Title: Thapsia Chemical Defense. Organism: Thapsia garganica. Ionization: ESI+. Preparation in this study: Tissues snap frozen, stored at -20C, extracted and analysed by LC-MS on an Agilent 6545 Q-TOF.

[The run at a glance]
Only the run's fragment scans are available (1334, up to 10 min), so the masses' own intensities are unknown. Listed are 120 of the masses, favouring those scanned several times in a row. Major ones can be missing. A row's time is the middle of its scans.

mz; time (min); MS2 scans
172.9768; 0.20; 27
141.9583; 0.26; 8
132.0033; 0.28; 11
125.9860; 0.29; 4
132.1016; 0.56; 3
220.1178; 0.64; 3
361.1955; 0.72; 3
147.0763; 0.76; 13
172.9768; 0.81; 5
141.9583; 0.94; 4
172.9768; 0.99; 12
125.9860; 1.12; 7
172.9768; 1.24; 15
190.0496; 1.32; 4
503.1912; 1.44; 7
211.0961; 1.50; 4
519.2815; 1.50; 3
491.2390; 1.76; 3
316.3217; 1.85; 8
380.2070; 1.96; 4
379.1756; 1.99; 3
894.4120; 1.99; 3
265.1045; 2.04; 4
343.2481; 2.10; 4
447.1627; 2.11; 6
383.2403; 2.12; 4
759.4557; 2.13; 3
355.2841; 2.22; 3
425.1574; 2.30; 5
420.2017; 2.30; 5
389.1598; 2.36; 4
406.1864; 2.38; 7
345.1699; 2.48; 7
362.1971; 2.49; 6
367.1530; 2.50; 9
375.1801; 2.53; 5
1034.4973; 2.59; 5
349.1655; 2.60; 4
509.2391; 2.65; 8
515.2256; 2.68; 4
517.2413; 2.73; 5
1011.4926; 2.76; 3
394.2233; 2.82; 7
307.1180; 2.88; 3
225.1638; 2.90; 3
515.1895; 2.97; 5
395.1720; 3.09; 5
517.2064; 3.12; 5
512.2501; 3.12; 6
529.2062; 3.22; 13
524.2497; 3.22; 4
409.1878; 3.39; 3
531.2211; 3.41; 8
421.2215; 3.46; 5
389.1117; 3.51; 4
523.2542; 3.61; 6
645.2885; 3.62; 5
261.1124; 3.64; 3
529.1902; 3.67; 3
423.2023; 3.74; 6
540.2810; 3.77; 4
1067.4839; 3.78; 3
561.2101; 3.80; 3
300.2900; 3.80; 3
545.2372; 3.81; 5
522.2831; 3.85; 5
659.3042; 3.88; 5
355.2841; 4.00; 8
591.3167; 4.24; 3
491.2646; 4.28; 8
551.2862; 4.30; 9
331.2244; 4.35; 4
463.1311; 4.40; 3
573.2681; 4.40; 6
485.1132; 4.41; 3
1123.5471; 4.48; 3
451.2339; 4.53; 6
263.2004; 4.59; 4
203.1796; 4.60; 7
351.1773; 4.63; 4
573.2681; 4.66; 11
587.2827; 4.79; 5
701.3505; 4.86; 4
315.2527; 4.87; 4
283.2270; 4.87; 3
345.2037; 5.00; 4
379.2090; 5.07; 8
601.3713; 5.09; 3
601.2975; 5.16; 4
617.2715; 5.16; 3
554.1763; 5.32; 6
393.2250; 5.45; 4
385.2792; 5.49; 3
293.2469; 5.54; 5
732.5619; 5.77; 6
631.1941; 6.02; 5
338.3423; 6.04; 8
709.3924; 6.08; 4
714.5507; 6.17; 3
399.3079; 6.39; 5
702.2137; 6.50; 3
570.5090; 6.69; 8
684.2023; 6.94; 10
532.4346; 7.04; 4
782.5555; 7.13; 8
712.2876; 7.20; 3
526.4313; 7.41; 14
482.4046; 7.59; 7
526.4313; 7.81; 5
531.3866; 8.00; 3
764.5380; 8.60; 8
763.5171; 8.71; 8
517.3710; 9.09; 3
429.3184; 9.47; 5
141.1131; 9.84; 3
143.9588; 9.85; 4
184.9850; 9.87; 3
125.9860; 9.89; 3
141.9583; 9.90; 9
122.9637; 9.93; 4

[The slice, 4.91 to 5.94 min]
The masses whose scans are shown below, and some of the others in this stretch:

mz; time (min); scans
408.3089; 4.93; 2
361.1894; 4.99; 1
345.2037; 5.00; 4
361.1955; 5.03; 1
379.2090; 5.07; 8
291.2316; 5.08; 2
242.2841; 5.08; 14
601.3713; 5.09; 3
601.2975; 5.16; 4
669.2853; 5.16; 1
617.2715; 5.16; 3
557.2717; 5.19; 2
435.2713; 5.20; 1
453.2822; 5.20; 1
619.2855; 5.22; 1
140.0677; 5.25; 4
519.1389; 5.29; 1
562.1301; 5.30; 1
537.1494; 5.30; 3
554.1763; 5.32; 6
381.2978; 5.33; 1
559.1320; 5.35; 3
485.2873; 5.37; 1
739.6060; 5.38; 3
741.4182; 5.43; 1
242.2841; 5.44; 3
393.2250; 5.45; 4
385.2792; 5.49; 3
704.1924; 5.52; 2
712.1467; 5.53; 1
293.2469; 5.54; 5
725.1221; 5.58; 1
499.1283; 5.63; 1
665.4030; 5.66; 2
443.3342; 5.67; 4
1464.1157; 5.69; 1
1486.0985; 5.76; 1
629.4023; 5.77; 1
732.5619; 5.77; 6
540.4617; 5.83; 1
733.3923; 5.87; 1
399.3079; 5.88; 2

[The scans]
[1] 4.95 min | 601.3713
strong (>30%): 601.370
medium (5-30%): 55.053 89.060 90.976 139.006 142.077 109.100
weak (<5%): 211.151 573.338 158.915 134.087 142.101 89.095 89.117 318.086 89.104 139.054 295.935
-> Precursor loses C2H4 to 573.338. Low-mass fragments fit 109.100 C8H13+, 89.060 C4H9O2+.

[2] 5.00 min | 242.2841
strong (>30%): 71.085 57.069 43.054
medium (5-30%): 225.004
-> Ion formula C16H36N+; adduct and structure open. Confidence 1.00.
Peak formulas, by exact mass: 43.054: C3H7+ | 57.069: C4H9+ | 71.085: C5H11+

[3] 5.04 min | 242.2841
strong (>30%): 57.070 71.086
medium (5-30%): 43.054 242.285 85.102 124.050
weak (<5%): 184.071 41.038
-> Ion formula C16H36N+; adduct and structure open. A better scan would help confirm this. Confidence 0.98.
Peak formulas, by exact mass: 43.054: C3H7+ | 57.070: C4H9+ | 71.086: C5H11+ | 242.285: precursor

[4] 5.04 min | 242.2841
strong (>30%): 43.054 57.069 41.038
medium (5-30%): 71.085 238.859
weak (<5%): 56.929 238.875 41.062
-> Ion formula C16H36N+; adduct and structure open. Confidence 1.00. Class: Organonitrogen compounds.
Peak formulas, by exact mass: 41.038: C3H5+ | 43.054: C3H7+ | 57.069: C4H9+ | 71.085: C5H11+

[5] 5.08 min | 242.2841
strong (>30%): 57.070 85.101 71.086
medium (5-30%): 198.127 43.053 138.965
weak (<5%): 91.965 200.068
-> Ion formula C16H36N+; adduct and structure open. Confidence 1.00.
Peak formulas, by exact mass: 43.053: C3H7+ | 57.070: C4H9+ | 85.101: C6H13+

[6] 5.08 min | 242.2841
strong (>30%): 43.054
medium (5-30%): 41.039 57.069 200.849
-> Ion formula C16H36N+; adduct and structure open. Confidence 1.00.
Peak formulas, by exact mass: 41.039: C3H5+ | 43.054: C3H7+ | 57.069: C4H9+

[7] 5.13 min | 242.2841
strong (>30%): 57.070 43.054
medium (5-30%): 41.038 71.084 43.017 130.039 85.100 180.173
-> Ion formula C16H36N+; adduct and structure open. Confidence 1.00.
Peak formulas, by exact mass: 41.038: C3H5+ | 43.054: C3H7+ | 57.070: C4H9+ | 71.084: C5H11+ | 85.100: C6H13+

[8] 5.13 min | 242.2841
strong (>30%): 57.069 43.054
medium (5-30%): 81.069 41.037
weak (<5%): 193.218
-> Ion formula C16H36N+; adduct and structure open. Confidence 1.00. Class: Organonitrogen compounds.
Peak formulas, by exact mass: 43.054: C3H7+ | 57.069: C4H9+

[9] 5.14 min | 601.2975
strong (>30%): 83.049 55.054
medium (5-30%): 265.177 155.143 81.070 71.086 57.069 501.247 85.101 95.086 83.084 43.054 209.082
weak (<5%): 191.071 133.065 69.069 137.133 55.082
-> Ion C31H46NaO10+, likely [M+Na]+ of C31H46O10; structure open. Confidence 0.92.
Peak formulas, by exact mass: 43.054: C3H7+ | 55.054: C4H7+ | 57.069: C4H9+ | 71.086: C5H11+ | 81.070: C6H9+ | 83.049: C5H7O+ | 85.101: C6H13+ | 95.086: C7H11+ | 155.143: C10H19O+ | 265.177: C14H26NaO3+ | 501.247: C28H37O8+
Chance of each structure for C31H46O10 [M+Na]+: CC=C(C)C(=O)OC(c1cc(OC)c2c(c1)OCO2)C(C)OC(=O)C(C)(O)C(C)OC(=O)CCCCCCCCC (in silico) (22%) | something else (78%)

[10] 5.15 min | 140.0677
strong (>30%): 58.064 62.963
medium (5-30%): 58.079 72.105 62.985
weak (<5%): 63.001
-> Ion formula C5H11NNaO2+; adduct and structure open. Another ion of the same compound would help confirm this.

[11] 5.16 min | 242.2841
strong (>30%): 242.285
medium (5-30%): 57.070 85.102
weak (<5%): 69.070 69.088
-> Ion formula C16H36N+; adduct and structure open. Confidence 1.00.
Peak formulas, by exact mass: 57.070: C4H9+ | 69.070: C5H9+ | 242.285: precursor

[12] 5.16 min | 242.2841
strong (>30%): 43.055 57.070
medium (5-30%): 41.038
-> Ion formula C16H36N+; adduct and structure open. Confidence 1.00.
Peak formulas, by exact mass: 41.038: C3H5+ | 43.055: C3H7+ | 57.070: C4H9+

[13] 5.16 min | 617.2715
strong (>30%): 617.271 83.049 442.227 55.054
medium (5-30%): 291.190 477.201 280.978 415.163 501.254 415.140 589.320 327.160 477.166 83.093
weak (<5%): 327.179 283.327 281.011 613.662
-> Appears at about the same time as scan 9, and the two masses fit one molecule, C31H46O10, as [M+Na]+ there and [M+K]+ here. Going by this scan only: Low-mass fragments fit 83.049 C5H7O+, 55.054 C4H7+.

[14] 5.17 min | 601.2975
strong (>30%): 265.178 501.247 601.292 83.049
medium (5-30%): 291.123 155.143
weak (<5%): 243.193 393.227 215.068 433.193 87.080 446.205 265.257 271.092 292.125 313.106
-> Ion C31H46NaO10+, likely [M+Na]+ of C31H46O10; structure open. Confidence 0.91.
Peak formulas, by exact mass: 83.049: C5H7O+ | 155.143: C10H19O+ | 265.178: C16H25O3+ | 291.123: C16H19O5+ | 601.292: precursor
Chance of each structure for C31H46O10 [M+Na]+: CC=C(C)C(=O)OC(c1cc(OC)c2c(c1)OCO2)C(C)OC(=O)C(C)(O)C(C)OC(=O)CCCCCCCCC (in silico) (22%) | something else (78%)

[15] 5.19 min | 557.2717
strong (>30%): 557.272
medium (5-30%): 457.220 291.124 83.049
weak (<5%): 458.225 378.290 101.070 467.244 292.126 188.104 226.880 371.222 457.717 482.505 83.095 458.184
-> Ion C29H42NaO9+, likely [M+Na]+ of C29H42O9; structure open. Confidence 0.92.
Peak formulas, by exact mass: 83.049: C5H7O+ | 371.222: C23H31O4+ | 557.272: precursor

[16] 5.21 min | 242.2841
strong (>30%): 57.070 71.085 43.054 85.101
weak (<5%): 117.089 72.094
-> Ion formula C16H36N+; adduct and structure open. Confidence 1.00. Class: Organonitrogen compounds.
Peak formulas, by exact mass: 43.054: C3H7+ | 57.070: C4H9+ | 71.085: C5H11+ | 85.101: C6H13+

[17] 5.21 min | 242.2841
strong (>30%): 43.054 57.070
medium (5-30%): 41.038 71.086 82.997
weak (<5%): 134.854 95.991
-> Ion formula C16H36N+; adduct and structure open. Confidence 1.00. Class: Organonitrogen compounds.
Peak formulas, by exact mass: 41.038: C3H5+ | 43.054: C3H7+ | 57.070: C4H9+ | 71.086: C5H11+

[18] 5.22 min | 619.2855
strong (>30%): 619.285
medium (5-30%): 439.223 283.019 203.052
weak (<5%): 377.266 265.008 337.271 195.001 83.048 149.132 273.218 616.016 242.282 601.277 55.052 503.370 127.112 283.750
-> Ion formula C27H49NaO12P+; adduct and structure open. Confidence 0.99. Class: Glycerophospholipids.
Peak formulas, by exact mass: 83.048: C5H7O+ | 127.112: C8H15O+ | 149.132: C11H17+ | 195.001: C3H9NaO6P+ | 203.052: C6H12NaO6+ | 273.218: C17H30NaO+ | 619.285: precursor

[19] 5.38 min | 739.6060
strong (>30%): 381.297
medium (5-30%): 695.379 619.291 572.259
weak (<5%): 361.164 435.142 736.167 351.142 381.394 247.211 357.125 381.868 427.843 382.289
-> A weak lead: MG 18:0, C21H42O4, [2M+Na]+. Another ion of the same compound would help confirm this. Confidence 0.56.

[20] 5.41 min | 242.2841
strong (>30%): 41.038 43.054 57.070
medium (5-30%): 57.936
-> Ion formula C16H36N+; adduct and structure open. Confidence 1.00.
Peak formulas, by exact mass: 41.038: C3H5+ | 43.054: C3H7+ | 57.070: C4H9+

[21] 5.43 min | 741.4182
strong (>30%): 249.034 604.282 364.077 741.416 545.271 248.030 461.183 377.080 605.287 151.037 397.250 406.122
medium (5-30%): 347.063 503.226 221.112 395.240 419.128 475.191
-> Ion C40H62NaO11+, likely [M+Na]+ of C40H62O11; structure open. A better scan would help confirm this. Confidence 0.74.
Peak formulas, by exact mass: 248.030: C12H8O6+• | 419.128: C19H24NaO9+ | 475.191: C23H32NaO9+ | 741.416: precursor

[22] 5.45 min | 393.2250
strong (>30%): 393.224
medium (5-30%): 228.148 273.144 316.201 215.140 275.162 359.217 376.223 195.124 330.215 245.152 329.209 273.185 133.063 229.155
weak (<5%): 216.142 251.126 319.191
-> Tentative composition C20H34NaO6+. A better scan would help confirm this. Confidence 0.74.
Peak formulas, by exact mass: 133.063: C7H10NaO+ | 215.140: C13H20NaO+ | 228.148: C14H21NaO+• | 229.155: C14H22NaO+ | 251.126: C14H19O4+ | 273.144: C15H22NaO3+ | 273.185: C18H25O2+ | 319.191: C19H27O4+ | 329.209: C19H30NaO3+ | 330.215: C19H31NaO3+• | 393.224: precursor

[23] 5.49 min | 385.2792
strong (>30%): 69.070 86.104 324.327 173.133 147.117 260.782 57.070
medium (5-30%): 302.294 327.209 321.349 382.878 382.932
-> Low-mass fragments fit 69.070 C5H9+, 57.070 C4H9+.

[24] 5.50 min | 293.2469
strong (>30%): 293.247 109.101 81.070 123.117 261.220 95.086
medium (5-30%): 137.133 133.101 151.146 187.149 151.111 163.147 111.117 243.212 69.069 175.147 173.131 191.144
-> Ion C19H33O2+, likely [M+H]+ of C19H32O2; structure open. Confidence 0.81. Class: Fatty Acyls.
Peak formulas, by exact mass: 69.069: C5H9+ | 81.070: C6H9+ | 95.086: C7H11+ | 109.101: C8H13+ | 111.117: C8H15+ | 123.117: C9H15+ | 133.101: C10H13+ | 137.133: C10H17+ | 151.111: C10H15O+ | 163.147: C12H19+ | 175.147: C13H19+ | 261.220: C18H29O+ | 293.247: precursor

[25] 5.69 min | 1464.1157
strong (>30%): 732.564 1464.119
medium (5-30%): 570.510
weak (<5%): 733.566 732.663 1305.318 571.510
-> Tentative composition C80H155N2O20+. Another ion of the same compound would help confirm this. Some main peaks are unassigned, so the spectrum may be mixed.

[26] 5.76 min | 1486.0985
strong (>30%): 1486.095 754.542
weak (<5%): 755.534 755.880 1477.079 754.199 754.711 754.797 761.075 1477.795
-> Ion formula C80H154N2NaO20+; adduct and structure open. Another ion of the same compound would help confirm this.

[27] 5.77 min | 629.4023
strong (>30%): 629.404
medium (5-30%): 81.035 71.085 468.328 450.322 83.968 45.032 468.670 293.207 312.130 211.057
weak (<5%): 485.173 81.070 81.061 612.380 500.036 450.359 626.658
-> Low-mass fragments fit 81.070 C6H9+, 71.085 C5H11+.

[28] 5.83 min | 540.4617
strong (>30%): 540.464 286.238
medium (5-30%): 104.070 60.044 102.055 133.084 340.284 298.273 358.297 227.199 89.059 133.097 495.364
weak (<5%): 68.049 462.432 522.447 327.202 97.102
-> Low-mass fragments fit 104.070 C4H10NO2+, 102.055 C4H8NO2+, 97.102 C7H13+, 89.059 C4H9O2+, 68.049 C4H6N+, 60.044 C2H6NO+.

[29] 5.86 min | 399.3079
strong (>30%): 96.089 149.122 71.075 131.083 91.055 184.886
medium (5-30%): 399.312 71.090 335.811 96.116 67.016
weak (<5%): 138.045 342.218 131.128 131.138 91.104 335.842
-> Tentative composition C21H44NaO5+. A better scan would help confirm this. Some main peaks are unassigned, so the spectrum may be mixed.

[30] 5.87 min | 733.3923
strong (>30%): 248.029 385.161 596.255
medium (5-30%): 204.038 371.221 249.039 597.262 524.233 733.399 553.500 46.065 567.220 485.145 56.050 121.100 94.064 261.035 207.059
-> Low-mass fragments fit 121.100 C9H13+, 94.064 C6H8N+, 56.050 C3H6N+, 46.065 C2H8N+.

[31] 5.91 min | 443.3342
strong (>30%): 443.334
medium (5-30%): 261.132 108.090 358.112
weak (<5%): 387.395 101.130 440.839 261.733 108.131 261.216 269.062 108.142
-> Tentative composition C23H48NaO6+. A better scan would help confirm this.

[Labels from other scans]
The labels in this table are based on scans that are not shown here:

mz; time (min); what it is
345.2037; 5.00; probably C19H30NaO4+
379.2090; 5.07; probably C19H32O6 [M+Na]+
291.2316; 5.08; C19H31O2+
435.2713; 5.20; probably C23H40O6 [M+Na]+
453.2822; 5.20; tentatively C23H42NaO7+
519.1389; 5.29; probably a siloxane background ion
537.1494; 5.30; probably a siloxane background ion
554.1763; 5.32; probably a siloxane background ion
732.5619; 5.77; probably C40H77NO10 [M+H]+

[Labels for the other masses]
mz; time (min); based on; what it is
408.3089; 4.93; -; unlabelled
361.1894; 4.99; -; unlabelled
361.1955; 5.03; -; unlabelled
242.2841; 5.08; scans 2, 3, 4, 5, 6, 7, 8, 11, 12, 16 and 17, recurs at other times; C16H36N+ (perhaps background, or a peak's tail)
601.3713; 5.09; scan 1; unlabelled
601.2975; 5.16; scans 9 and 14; probably C31H46O10 [M+Na]+
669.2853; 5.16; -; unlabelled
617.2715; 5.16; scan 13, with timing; probably [M+K]+ of the molecule that gives 601.2975 (C31H46O10)
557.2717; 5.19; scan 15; probably C29H42O9 [M+Na]+
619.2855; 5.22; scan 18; C27H49NaO12P+
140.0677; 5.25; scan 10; probably C5H11NNaO2+
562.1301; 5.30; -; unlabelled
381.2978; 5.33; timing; probably [M+Na]+ of the molecule that gives 739.6060 (tentatively MG 18:0)
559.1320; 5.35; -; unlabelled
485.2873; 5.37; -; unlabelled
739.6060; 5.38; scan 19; tentatively MG 18:0, C21H42O4 [2M+Na]+
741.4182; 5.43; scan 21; probably C40H62O11 [M+Na]+
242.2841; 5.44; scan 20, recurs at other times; C16H36N+ (perhaps background, or a peak's tail)
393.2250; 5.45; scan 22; tentatively C20H34NaO6+
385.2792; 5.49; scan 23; unlabelled
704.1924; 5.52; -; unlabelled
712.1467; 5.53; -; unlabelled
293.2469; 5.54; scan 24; probably C19H32O2 [M+H]+
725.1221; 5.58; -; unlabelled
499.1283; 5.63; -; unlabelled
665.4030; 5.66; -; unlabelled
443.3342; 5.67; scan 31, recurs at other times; tentatively C23H48NaO6+ (perhaps background, or a peak's tail)
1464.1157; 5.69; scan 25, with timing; probably [2M+H]+ of the molecule that gives 732.5619 (C40H77NO10)
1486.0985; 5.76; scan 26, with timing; probably [2M+Na]+ of the molecule that gives 732.5619 (C40H77NO10)
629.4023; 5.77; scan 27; unlabelled
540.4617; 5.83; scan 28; unlabelled
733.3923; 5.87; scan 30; unlabelled
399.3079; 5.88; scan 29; tentatively C21H44NaO5+ (the spectrum may be mixed)

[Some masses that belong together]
- At 5.16 min, 2 masses probably come from one molecule, C31H46O10: 601.2975 [M+Na]+ and 617.2715 [M+K]+.
- At 5.38 min, 2 masses probably come from one molecule, tentatively MG 18:0 (C21H42O4): 739.6060 [2M+Na]+ and 381.2978 [M+Na]+.
- At 5.77 min, 3 masses probably come from one molecule, C40H77NO10: 732.5619 [M+H]+, 1464.1157 [2M+H]+ and 1486.0985 [2M+Na]+.